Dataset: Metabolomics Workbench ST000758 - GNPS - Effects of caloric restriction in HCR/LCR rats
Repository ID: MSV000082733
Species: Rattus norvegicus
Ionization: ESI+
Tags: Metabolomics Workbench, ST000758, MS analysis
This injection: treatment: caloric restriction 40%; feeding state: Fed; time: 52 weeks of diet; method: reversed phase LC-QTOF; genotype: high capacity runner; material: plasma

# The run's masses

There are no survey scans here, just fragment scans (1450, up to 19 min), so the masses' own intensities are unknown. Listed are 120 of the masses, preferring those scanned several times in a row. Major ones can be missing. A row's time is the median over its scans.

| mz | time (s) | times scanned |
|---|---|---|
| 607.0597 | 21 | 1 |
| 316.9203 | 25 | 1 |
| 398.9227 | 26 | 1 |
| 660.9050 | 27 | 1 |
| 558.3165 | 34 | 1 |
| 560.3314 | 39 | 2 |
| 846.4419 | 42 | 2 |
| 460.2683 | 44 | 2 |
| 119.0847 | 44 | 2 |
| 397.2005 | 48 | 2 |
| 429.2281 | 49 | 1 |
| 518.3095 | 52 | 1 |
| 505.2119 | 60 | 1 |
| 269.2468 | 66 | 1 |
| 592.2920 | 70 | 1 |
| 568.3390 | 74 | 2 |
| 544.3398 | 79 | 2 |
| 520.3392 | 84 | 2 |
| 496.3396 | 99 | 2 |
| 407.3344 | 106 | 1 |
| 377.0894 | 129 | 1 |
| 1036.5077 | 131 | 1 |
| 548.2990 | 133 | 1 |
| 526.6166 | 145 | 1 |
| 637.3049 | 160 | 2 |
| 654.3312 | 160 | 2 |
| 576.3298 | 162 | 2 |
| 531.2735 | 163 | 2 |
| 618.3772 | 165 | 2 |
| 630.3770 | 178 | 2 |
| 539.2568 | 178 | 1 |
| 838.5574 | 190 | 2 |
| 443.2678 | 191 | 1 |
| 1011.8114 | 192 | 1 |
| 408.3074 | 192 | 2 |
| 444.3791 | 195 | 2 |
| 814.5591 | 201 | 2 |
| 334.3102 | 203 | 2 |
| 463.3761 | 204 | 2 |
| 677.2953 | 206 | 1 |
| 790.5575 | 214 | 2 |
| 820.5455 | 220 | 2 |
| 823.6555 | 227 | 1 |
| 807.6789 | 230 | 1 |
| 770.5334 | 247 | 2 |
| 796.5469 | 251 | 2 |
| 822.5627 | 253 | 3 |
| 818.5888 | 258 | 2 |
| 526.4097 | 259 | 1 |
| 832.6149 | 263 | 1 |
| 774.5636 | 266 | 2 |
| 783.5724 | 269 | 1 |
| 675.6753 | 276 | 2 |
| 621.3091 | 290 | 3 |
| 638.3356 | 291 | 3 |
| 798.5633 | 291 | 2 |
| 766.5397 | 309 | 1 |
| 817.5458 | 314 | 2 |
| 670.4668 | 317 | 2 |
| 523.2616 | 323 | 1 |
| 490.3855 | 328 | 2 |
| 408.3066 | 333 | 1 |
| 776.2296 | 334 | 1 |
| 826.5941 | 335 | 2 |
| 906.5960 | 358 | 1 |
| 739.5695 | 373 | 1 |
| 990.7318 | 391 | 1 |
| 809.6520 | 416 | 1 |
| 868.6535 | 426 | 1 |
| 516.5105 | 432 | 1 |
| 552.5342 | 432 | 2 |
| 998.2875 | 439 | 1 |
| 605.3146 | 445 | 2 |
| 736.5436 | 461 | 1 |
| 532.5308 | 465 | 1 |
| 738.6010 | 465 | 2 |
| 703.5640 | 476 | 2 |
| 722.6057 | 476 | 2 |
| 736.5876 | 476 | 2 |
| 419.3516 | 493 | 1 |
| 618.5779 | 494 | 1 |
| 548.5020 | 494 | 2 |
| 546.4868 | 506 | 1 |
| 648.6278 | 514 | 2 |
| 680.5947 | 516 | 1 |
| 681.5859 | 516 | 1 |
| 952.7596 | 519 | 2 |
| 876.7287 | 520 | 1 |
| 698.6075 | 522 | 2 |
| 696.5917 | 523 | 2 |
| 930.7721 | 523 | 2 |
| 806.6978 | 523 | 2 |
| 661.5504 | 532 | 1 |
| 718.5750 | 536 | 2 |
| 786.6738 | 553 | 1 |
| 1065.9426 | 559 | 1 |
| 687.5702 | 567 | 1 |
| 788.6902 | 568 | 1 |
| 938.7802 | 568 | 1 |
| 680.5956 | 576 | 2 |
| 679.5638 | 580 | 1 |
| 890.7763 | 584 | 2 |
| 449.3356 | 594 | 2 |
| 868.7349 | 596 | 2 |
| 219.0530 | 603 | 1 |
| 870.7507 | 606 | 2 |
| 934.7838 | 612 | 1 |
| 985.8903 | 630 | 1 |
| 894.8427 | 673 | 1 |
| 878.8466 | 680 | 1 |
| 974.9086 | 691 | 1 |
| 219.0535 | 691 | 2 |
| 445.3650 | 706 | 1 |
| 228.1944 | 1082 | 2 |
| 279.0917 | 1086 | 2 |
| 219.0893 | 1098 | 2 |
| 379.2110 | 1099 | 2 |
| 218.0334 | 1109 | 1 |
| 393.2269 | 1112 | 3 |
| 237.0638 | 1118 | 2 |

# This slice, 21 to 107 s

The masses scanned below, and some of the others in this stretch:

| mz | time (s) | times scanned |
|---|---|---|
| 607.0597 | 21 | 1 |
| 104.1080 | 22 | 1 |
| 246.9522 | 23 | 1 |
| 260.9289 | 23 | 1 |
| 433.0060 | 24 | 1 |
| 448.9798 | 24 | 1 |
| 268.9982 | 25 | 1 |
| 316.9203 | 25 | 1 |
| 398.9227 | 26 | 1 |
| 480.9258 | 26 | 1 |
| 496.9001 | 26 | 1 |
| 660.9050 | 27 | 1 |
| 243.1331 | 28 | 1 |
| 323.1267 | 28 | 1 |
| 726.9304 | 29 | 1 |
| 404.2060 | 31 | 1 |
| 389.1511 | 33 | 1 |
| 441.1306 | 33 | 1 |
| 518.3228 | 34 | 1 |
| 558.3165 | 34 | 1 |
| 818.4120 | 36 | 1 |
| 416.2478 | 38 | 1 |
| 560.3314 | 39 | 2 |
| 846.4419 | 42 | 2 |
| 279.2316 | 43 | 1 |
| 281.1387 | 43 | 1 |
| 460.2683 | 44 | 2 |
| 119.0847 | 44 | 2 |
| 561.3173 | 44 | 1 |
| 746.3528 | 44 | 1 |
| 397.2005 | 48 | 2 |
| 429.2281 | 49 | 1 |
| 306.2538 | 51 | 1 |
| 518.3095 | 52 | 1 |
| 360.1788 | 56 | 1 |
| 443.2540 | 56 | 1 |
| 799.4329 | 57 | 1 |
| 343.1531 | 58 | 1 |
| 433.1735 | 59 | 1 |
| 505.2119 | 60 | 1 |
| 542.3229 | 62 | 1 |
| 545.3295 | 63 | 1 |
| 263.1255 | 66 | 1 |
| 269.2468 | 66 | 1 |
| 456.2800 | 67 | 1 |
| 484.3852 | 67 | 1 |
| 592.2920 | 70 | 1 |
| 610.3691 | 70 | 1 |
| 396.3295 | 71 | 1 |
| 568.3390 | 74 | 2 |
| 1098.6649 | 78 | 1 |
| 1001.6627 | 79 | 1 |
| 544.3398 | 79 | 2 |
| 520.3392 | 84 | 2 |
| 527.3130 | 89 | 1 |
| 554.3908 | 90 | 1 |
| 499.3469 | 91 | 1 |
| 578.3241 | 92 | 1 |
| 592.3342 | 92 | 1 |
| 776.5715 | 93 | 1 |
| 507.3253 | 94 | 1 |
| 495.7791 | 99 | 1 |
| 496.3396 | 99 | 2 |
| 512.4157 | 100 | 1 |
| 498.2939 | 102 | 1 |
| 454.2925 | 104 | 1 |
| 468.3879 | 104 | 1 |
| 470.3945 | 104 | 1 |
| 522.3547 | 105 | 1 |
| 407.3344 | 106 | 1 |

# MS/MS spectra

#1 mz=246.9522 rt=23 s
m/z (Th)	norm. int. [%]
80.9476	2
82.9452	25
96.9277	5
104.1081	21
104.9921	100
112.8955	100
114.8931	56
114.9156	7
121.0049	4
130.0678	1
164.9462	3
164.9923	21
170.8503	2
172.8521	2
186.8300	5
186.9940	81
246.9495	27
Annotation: Reads as inorganic or metal-containing ion. Estimated probability 0.80.

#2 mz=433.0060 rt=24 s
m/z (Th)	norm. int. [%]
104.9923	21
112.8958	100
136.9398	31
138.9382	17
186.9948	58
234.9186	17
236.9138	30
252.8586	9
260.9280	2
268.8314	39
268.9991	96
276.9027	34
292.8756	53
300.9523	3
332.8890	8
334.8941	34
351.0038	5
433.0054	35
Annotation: Reads as inorganic or metal-containing ion. Estimated probability 0.80.

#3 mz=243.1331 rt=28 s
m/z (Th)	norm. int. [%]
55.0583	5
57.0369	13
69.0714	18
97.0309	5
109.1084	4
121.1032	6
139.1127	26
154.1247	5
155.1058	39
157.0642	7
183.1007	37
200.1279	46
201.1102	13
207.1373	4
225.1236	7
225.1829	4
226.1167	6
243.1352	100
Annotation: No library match. Formula candidates: C11H19N2O4+, score 0.93. Top candidate: [M+H]+ of C11H18N2O4. Assuming C11H19N2O4+: assigned product ions: 225.1236 C11H17N2O3+, 200.1279 C10H18NO3+, 183.1007 C10H15O3+, 155.1058 C9H15O2+, 139.1127 C9H15O+. Neutral losses: H2O to 225.1236, HNCO to 200.1279.

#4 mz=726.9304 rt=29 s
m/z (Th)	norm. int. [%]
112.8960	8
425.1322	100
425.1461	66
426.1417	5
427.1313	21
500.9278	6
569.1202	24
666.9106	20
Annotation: Reads as salt cluster ion (C14H24O18PNa6K2+). This scan alone may not settle the call. Estimated probability 0.88.

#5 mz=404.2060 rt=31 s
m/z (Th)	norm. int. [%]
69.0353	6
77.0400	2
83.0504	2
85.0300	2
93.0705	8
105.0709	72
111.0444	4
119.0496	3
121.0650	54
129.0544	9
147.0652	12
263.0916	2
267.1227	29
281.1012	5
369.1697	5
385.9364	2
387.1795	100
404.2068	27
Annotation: Ion C22H30NO6+, likely [M+NH4]+ of C22H26O6; structure open. Estimated probability 0.99.
Fragment ions:
- 404.2068 = precursor
- 387.1795 = C22H27O6+
- 369.1697 = C22H25O5+
- 281.1012 = C14H17O6+
- 267.1227 = C14H19O5+
- 147.0652 = C6H11O4+
- 129.0544 = C6H9O3+
- 121.0650 = C8H9O+
- 93.0705 = C7H9+
Ranked candidates for C22H26O6 [M+NH4]+:
- 0.47 Cc1ccc(C2OC3COC(c4ccc(C)cc4)OC3C(C(O)CO)O2)cc1
- 0.06 Cc1cccc(C2OC3COC(c4cccc(C)c4)OC3C(C(O)CO)O2)c1
- 0.05 Cc1ccccc1C1OC2COC(c3ccccc3C)OC2C(C(O)CO)O1
- 0.04 Cc1ccc(C2OCC(C3OC(c4ccc(C)cc4)OC3C(O)CO)O2)cc1
- 0.38 other

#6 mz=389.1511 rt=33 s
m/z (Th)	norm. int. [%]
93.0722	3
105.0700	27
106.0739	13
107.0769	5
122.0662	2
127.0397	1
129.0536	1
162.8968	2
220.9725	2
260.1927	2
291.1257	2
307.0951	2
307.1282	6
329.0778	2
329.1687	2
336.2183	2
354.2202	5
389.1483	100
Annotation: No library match. Formula: undetermined. Small ions: 127.0397 C6H7O3+, 105.0700 C8H9+.

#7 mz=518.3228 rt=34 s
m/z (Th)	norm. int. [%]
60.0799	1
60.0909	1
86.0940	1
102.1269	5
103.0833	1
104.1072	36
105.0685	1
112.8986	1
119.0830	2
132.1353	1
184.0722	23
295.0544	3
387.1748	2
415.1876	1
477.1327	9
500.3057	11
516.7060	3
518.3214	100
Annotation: [M+H]+ of LPC 18:3, C26H48NO7P (rule-based lipid annotation). The chain is known only by its carbons and double bonds.
Fragment ions:
- 518.3214 = precursor
- 104.1072 = C5H14NO+
- 102.1269 = C6H16N+

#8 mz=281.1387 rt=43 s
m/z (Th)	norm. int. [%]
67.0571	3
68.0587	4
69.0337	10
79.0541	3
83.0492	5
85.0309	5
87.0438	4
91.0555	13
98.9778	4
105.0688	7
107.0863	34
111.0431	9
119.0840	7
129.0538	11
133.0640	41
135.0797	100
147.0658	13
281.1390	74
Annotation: Ion formula C15H21O5+; adduct and structure open. Estimated probability 0.99.
Fragment ions:
- 281.1390 = precursor
- 147.0658 = C6H11O4+
- 135.0797 = C9H11O+
- 133.0640 = C9H9O+
- 129.0538 = C6H9O3+
- 111.0431 = C6H7O2+
- 107.0863 = C8H11+
- 83.0492 = C5H7O+
- 69.0337 = C4H5O+

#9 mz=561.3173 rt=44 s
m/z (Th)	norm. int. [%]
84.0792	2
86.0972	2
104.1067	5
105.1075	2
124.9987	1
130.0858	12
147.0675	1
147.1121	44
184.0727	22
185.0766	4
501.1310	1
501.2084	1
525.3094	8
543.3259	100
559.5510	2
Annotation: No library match. Formula: undetermined. Small ions: 147.1121 C6H15N2O2+, 104.1067 C5H14NO+.

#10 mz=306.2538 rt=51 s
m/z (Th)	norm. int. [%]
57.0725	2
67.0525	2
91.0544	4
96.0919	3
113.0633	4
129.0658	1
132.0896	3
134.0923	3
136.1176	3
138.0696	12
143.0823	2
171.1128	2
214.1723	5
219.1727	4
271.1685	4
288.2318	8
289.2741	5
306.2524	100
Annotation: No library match. Formula: undetermined. Small ions: 91.0544 C7H7+. Often a marker: 91.0544 (benzyl or tropylium); isomers are possible.

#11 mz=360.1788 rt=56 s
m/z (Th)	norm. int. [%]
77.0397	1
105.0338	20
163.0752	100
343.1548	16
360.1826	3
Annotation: Tentatively Di(propylene glycol) dibenzoate, CC(COCC(C)OC(=O)c1ccccc1)OC(=O)c1ccccc1 or a related isomer (C20H22O5, [M+NH4]+). Estimated probability 0.58.
Fragment ions:
- 360.1826 = precursor
- 343.1548 = C20H23O5+
- 163.0752 = C10H11O2+
- 105.0338 = C7H5O+
Ranked candidates for C20H22O5 [M+NH4]+:
- 0.40 Di(propylene glycol) dibenzoate, CC(COCC(C)OC(=O)c1ccccc1)OC(=O)c1ccccc1
- 0.08 3-(3-benzoyloxypropoxy)propyl benzoate, O=C(OCCCOCCCOC(=O)c1ccccc1)c1ccccc1
- 0.04 2-(2-benzoyloxypropoxy)propyl benzoate, CC(COC(=O)c1ccccc1)OCC(C)OC(=O)c1ccccc1
- 0.03 2-(1-benzoyloxypropan-2-yloxy)propyl benzoate, CC(COC(=O)c1ccccc1)OC(C)COC(=O)c1ccccc1
- 0.45 other

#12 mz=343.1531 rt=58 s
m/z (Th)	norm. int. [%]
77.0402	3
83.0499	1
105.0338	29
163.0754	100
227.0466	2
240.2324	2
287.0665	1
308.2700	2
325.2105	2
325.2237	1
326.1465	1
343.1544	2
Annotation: Appears at about the same time as scan 11, and the two masses fit one molecule, C20H22O5, as [M+NH4]+ there and [M+H]+ here. The ion is then C20H23O5+.
Fragment ions:
- 343.1544 = precursor
- 163.0754 = C10H11O2+
- 105.0338 = C7H5O+

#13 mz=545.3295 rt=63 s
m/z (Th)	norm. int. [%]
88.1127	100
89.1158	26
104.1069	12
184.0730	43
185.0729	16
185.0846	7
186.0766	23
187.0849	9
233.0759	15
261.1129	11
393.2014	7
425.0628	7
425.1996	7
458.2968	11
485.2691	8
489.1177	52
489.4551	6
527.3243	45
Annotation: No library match. Formula: undetermined. Small ions: 104.1069 C5H14NO+, 88.1127 C5H14N+.

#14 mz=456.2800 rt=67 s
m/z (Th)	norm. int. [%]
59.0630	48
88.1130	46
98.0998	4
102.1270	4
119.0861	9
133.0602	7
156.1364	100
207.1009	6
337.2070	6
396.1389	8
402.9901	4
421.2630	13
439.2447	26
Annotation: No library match. Formula: undetermined. Small ions: 119.0861 C9H11+, 88.1130 C5H14N+.

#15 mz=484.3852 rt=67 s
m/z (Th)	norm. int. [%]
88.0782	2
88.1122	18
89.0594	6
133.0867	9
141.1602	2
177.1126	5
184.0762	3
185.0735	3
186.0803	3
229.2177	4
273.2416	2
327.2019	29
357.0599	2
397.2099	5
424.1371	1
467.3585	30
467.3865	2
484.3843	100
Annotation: Ion formula C24H54NO8+; adduct and structure open. Estimated probability 0.99. Class: Organooxygen compounds.
Fragment ions:
- 484.3843 = precursor
- 467.3585 = C24H51O8+
- 327.2019 = C14H31O8+
- 177.1126 = C8H17O4+
- 133.0867 = C6H13O3+
- 89.0594 = C4H9O2+

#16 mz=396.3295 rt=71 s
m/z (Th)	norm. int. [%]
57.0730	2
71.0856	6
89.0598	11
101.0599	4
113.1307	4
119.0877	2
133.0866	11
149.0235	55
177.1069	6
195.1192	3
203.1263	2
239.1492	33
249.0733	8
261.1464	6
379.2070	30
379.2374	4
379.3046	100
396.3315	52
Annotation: Ion C20H46NO6+, likely [M+NH4]+ of C20H42O6; structure open. Estimated probability 0.99. Class: Organooxygen compounds.
Fragment ions:
- 396.3315 = precursor
- 379.3046 = C20H43O6+
- 239.1492 = C10H23O6+
- 133.0866 = C6H13O3+
- 101.0599 = C5H9O2+
- 89.0598 = C4H9O2+
- 71.0856 = C5H11+
Ranked candidates for C20H42O6 [M+NH4]+:
- 0.38 2-[2-[2-[2-(2-decoxyethoxy)ethoxy]ethoxy]ethoxy]ethanol, CCCCCCCCCCOCCOCCOCCOCCOCCO
- 0.10 CCCCCCC(C)CCOCCOCCOCCOCCOCCO
- 0.52 other

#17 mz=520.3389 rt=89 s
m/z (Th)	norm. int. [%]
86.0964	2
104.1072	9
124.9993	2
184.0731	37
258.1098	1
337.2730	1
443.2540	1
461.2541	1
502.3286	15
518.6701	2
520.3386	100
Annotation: Fragments are those of a lysophosphatidylcholine. Mass fits LPC 18:2, C26H50NO7P, as [M+H]+. Double-bond position and branching are not determined.
Fragment ions:
- 520.3386 = precursor
- 502.3286 = C26H49NO6P+
- 184.0731 = C5H15NO4P+
- 124.9993 = C2H6O4P+
- 104.1072 = C5H14NO+
- 86.0964 = C5H12N+

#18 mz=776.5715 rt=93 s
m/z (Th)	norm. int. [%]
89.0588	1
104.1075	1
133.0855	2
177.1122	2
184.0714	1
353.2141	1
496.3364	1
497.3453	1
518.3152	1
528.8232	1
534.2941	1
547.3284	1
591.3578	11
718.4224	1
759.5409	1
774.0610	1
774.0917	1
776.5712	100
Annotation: Ion C38H82NO14+, likely [M+NH4]+ of C38H78O14; structure open. Estimated probability 0.74. Class: Organooxygen compounds.
Fragment ions:
- 776.5712 = precursor
- 591.3578 = C26H55O14+
- 518.3152 = C22H48NO12+
- 177.1122 = C8H17O4+
- 133.0855 = C6H13O3+
- 89.0588 = C4H9O2+
Ranked candidates for C38H78O14 [M+NH4]+:
- 0.21 CCCCCCCCCCCCOCCOCCOCCOCCOCCOCCOCCOCCOCCOCCOCCOCCOCCO
- 0.79 other

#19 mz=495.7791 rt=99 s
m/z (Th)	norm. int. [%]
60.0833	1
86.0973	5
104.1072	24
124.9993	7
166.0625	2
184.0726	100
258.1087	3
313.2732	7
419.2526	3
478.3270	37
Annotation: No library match. Formula: undetermined. Small ions: 104.1072 C5H14NO+, 86.0973 C5H12N+. Often a marker: 104.1072 (choline); isomers are possible.

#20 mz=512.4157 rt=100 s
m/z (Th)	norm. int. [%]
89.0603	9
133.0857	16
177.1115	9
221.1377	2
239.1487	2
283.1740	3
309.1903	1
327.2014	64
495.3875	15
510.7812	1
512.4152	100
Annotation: Ion C26H58NO8+, likely [M+NH4]+ of C26H54O8; structure open. Estimated probability 0.97. Class: Organooxygen compounds.
Fragment ions:
- 512.4152 = precursor
- 495.3875 = C26H55O8+
- 327.2014 = C14H31O8+
- 283.1740 = C12H27O7+
- 177.1115 = C8H17O4+
- 133.0857 = C6H13O3+
- 89.0603 = C4H9O2+
Ranked candidates for C26H54O8 [M+NH4]+:
- 0.18 Dodecylheptaglycol, CCCCCCCCCCCCOCCOCCOCCOCCOCCOCCOCCO
- 0.07 CCCCCCCCCCC(C)OCCOCCOCCOCCOCCOCCOCCO (in silico)
- 0.06 CCCCCCCC(CCCC)OCCOCCOCCOCCOCCOCCOCCO
- 0.69 other

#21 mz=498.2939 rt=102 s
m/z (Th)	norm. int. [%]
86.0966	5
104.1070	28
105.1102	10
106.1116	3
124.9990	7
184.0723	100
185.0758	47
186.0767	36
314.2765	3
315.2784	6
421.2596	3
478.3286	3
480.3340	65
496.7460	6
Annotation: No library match. Formula: undetermined. Small ions: 104.1070 C5H14NO+, 86.0966 C5H12N+. Often a marker: 104.1070 (choline); isomers are possible.

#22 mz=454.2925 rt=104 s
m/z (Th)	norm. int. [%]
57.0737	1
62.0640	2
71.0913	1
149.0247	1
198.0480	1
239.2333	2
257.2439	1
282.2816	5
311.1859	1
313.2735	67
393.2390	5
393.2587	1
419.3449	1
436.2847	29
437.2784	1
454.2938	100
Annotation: LPE 16:0, C21H44NO7P, [M+H]+; lysophosphatidylethanolamine by its class-specific fragments.
Fragment ions:
- 454.2938 = precursor
- 436.2847 = C21H43NO6P+
- 393.2390 = C19H38O6P+
- 313.2735 = C19H37O3+

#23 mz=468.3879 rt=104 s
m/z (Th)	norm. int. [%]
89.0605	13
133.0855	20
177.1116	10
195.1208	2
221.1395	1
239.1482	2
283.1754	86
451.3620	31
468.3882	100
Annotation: Ion C24H54NO7+, likely [M+NH4]+ of C24H50O7; structure open. Estimated probability 0.98. Class: Organooxygen compounds.
Fragment ions:
- 468.3882 = precursor
- 451.3620 = C24H51O7+
- 283.1754 = C12H27O7+
Ranked candidates for C24H50O7 [M+NH4]+:
- 0.45 Hexaethylene glycol monododecyl ether, CCCCCCCCCCCCOCCOCCOCCOCCOCCOCCO
- 0.04 CCCCCCCCCCC(C)OCCOCCOCCOCCOCCOCCO (in silico)
- 0.03 CCCCCCCC(CCCC)OCCOCCOCCOCCOCCOCCO
- 0.48 other

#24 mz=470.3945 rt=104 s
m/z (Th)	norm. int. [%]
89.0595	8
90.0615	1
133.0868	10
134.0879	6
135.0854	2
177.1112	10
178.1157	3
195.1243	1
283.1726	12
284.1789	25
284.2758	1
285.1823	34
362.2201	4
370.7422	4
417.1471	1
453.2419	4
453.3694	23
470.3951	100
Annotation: Tentative composition C24H54NO7+. The selected precursor is its M+2 isotope peak.

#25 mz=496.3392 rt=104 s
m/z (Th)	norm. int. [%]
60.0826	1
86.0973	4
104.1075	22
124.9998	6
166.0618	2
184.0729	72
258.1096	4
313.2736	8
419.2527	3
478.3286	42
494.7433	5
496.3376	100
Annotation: Lipid: LPC 16:0 (C24H50NO7P, [M+H]+). Branching and the place of the chain on the backbone are not determined.
Fragment ions:
- 496.3376 = precursor
- 478.3286 = C24H49NO6P+
- 313.2736 = C19H37O3+
- 258.1096 = C8H21NO6P+
- 184.0729 = C5H15NO4P+
- 124.9998 = C2H6O4P+
- 104.1075 = C5H14NO+
- 86.0973 = C5H12N+

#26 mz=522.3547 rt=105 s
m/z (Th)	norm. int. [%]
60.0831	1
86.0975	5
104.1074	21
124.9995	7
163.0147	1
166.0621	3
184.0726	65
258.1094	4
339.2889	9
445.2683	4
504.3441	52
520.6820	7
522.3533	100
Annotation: Level 3: LPC 18:1 | C26H52NO7P | [M+H]+.
Fragment ions:
- 522.3533 = precursor
- 504.3441 = C26H51NO6P+
- 339.2889 = C21H39O3+
- 258.1094 = C8H21NO6P+
- 184.0726 = C5H15NO4P+
- 124.9995 = C2H6O4P+
- 104.1074 = C5H14NO+

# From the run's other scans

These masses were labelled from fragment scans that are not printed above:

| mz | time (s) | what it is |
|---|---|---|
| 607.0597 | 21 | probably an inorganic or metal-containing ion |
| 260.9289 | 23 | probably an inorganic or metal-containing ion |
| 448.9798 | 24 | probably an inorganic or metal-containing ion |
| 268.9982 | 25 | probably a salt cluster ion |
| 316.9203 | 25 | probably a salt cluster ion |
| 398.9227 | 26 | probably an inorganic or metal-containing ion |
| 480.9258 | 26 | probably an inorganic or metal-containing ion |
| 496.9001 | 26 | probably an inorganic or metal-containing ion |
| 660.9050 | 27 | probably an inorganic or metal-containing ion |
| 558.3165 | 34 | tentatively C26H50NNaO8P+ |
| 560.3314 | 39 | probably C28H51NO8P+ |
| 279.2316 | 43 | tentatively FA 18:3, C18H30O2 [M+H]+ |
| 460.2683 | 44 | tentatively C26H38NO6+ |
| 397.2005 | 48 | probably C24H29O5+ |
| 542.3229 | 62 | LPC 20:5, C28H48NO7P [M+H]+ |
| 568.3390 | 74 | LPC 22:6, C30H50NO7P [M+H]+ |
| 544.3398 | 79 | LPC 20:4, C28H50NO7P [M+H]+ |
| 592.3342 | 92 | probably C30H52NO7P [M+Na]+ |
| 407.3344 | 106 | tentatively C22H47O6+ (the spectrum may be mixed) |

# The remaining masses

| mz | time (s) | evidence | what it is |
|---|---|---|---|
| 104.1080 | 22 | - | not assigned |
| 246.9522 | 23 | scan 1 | probably an inorganic or metal-containing ion |
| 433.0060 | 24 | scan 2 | probably an inorganic or metal-containing ion |
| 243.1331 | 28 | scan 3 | not assigned |
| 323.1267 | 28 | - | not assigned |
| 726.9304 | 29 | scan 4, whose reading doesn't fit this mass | not assigned |
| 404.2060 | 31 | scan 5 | probably C22H26O6 [M+NH4]+ |
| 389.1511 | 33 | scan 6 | not assigned |
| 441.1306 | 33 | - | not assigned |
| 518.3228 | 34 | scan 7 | LPC 18:3, C26H48NO7P [M+H]+ |
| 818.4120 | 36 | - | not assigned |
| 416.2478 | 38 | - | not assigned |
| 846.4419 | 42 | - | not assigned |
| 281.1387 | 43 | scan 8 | C15H21O5+ |
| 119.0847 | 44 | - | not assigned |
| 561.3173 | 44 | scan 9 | not assigned |
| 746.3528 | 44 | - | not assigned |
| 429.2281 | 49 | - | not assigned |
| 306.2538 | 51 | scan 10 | not assigned |
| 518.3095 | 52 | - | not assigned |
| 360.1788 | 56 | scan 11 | tentatively Di(propylene glycol) dibenzoate or an isomer, C20H22O5 [M+NH4]+, usually a lab contaminant |
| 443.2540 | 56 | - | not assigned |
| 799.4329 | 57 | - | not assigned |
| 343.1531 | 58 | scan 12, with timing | probably [M+H]+ of the molecule that gives 360.1788 (tentatively Di(propylene glycol) dibenzoate or an isomer), usually a lab contaminant |
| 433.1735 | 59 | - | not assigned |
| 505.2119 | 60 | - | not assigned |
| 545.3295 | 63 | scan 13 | not assigned |
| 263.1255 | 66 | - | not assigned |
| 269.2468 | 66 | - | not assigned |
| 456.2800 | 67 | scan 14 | not assigned |
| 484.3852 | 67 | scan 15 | C24H54NO8+ |
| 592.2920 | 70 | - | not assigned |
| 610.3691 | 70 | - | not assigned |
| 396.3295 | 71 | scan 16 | probably C20H42O6 [M+NH4]+ |
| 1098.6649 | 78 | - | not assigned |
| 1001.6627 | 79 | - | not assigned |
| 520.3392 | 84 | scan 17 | LPC 18:2, C26H50NO7P [M+H]+ |
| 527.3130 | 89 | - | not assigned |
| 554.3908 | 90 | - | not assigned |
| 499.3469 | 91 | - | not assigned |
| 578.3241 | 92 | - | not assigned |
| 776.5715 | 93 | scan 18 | probably C38H78O14 [M+NH4]+ |
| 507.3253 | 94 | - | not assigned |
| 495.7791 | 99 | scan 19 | not assigned |
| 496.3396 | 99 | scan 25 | LPC 16:0, C24H50NO7P [M+H]+ |
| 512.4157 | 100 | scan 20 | probably C26H54O8 [M+NH4]+, in a PEG-type series, so probably a contaminant |
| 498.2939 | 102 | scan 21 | not assigned |
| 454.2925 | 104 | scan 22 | LPE 16:0, C21H44NO7P [M+H]+ |
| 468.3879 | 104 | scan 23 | probably C24H50O7 [M+NH4]+, in a PEG-type series, so probably a contaminant |
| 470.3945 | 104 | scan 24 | perhaps an isotope peak of C24H54NO7+ |
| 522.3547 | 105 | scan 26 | LPC 18:1, C26H52NO7P [M+H]+ |

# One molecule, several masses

- At 56 s, 2 masses probably come from one molecule, tentatively Di(propylene glycol) dibenzoate or an isomer (C20H22O5), usually a lab contaminant: 360.1788 [M+NH4]+ and 343.1531 [M+H]+.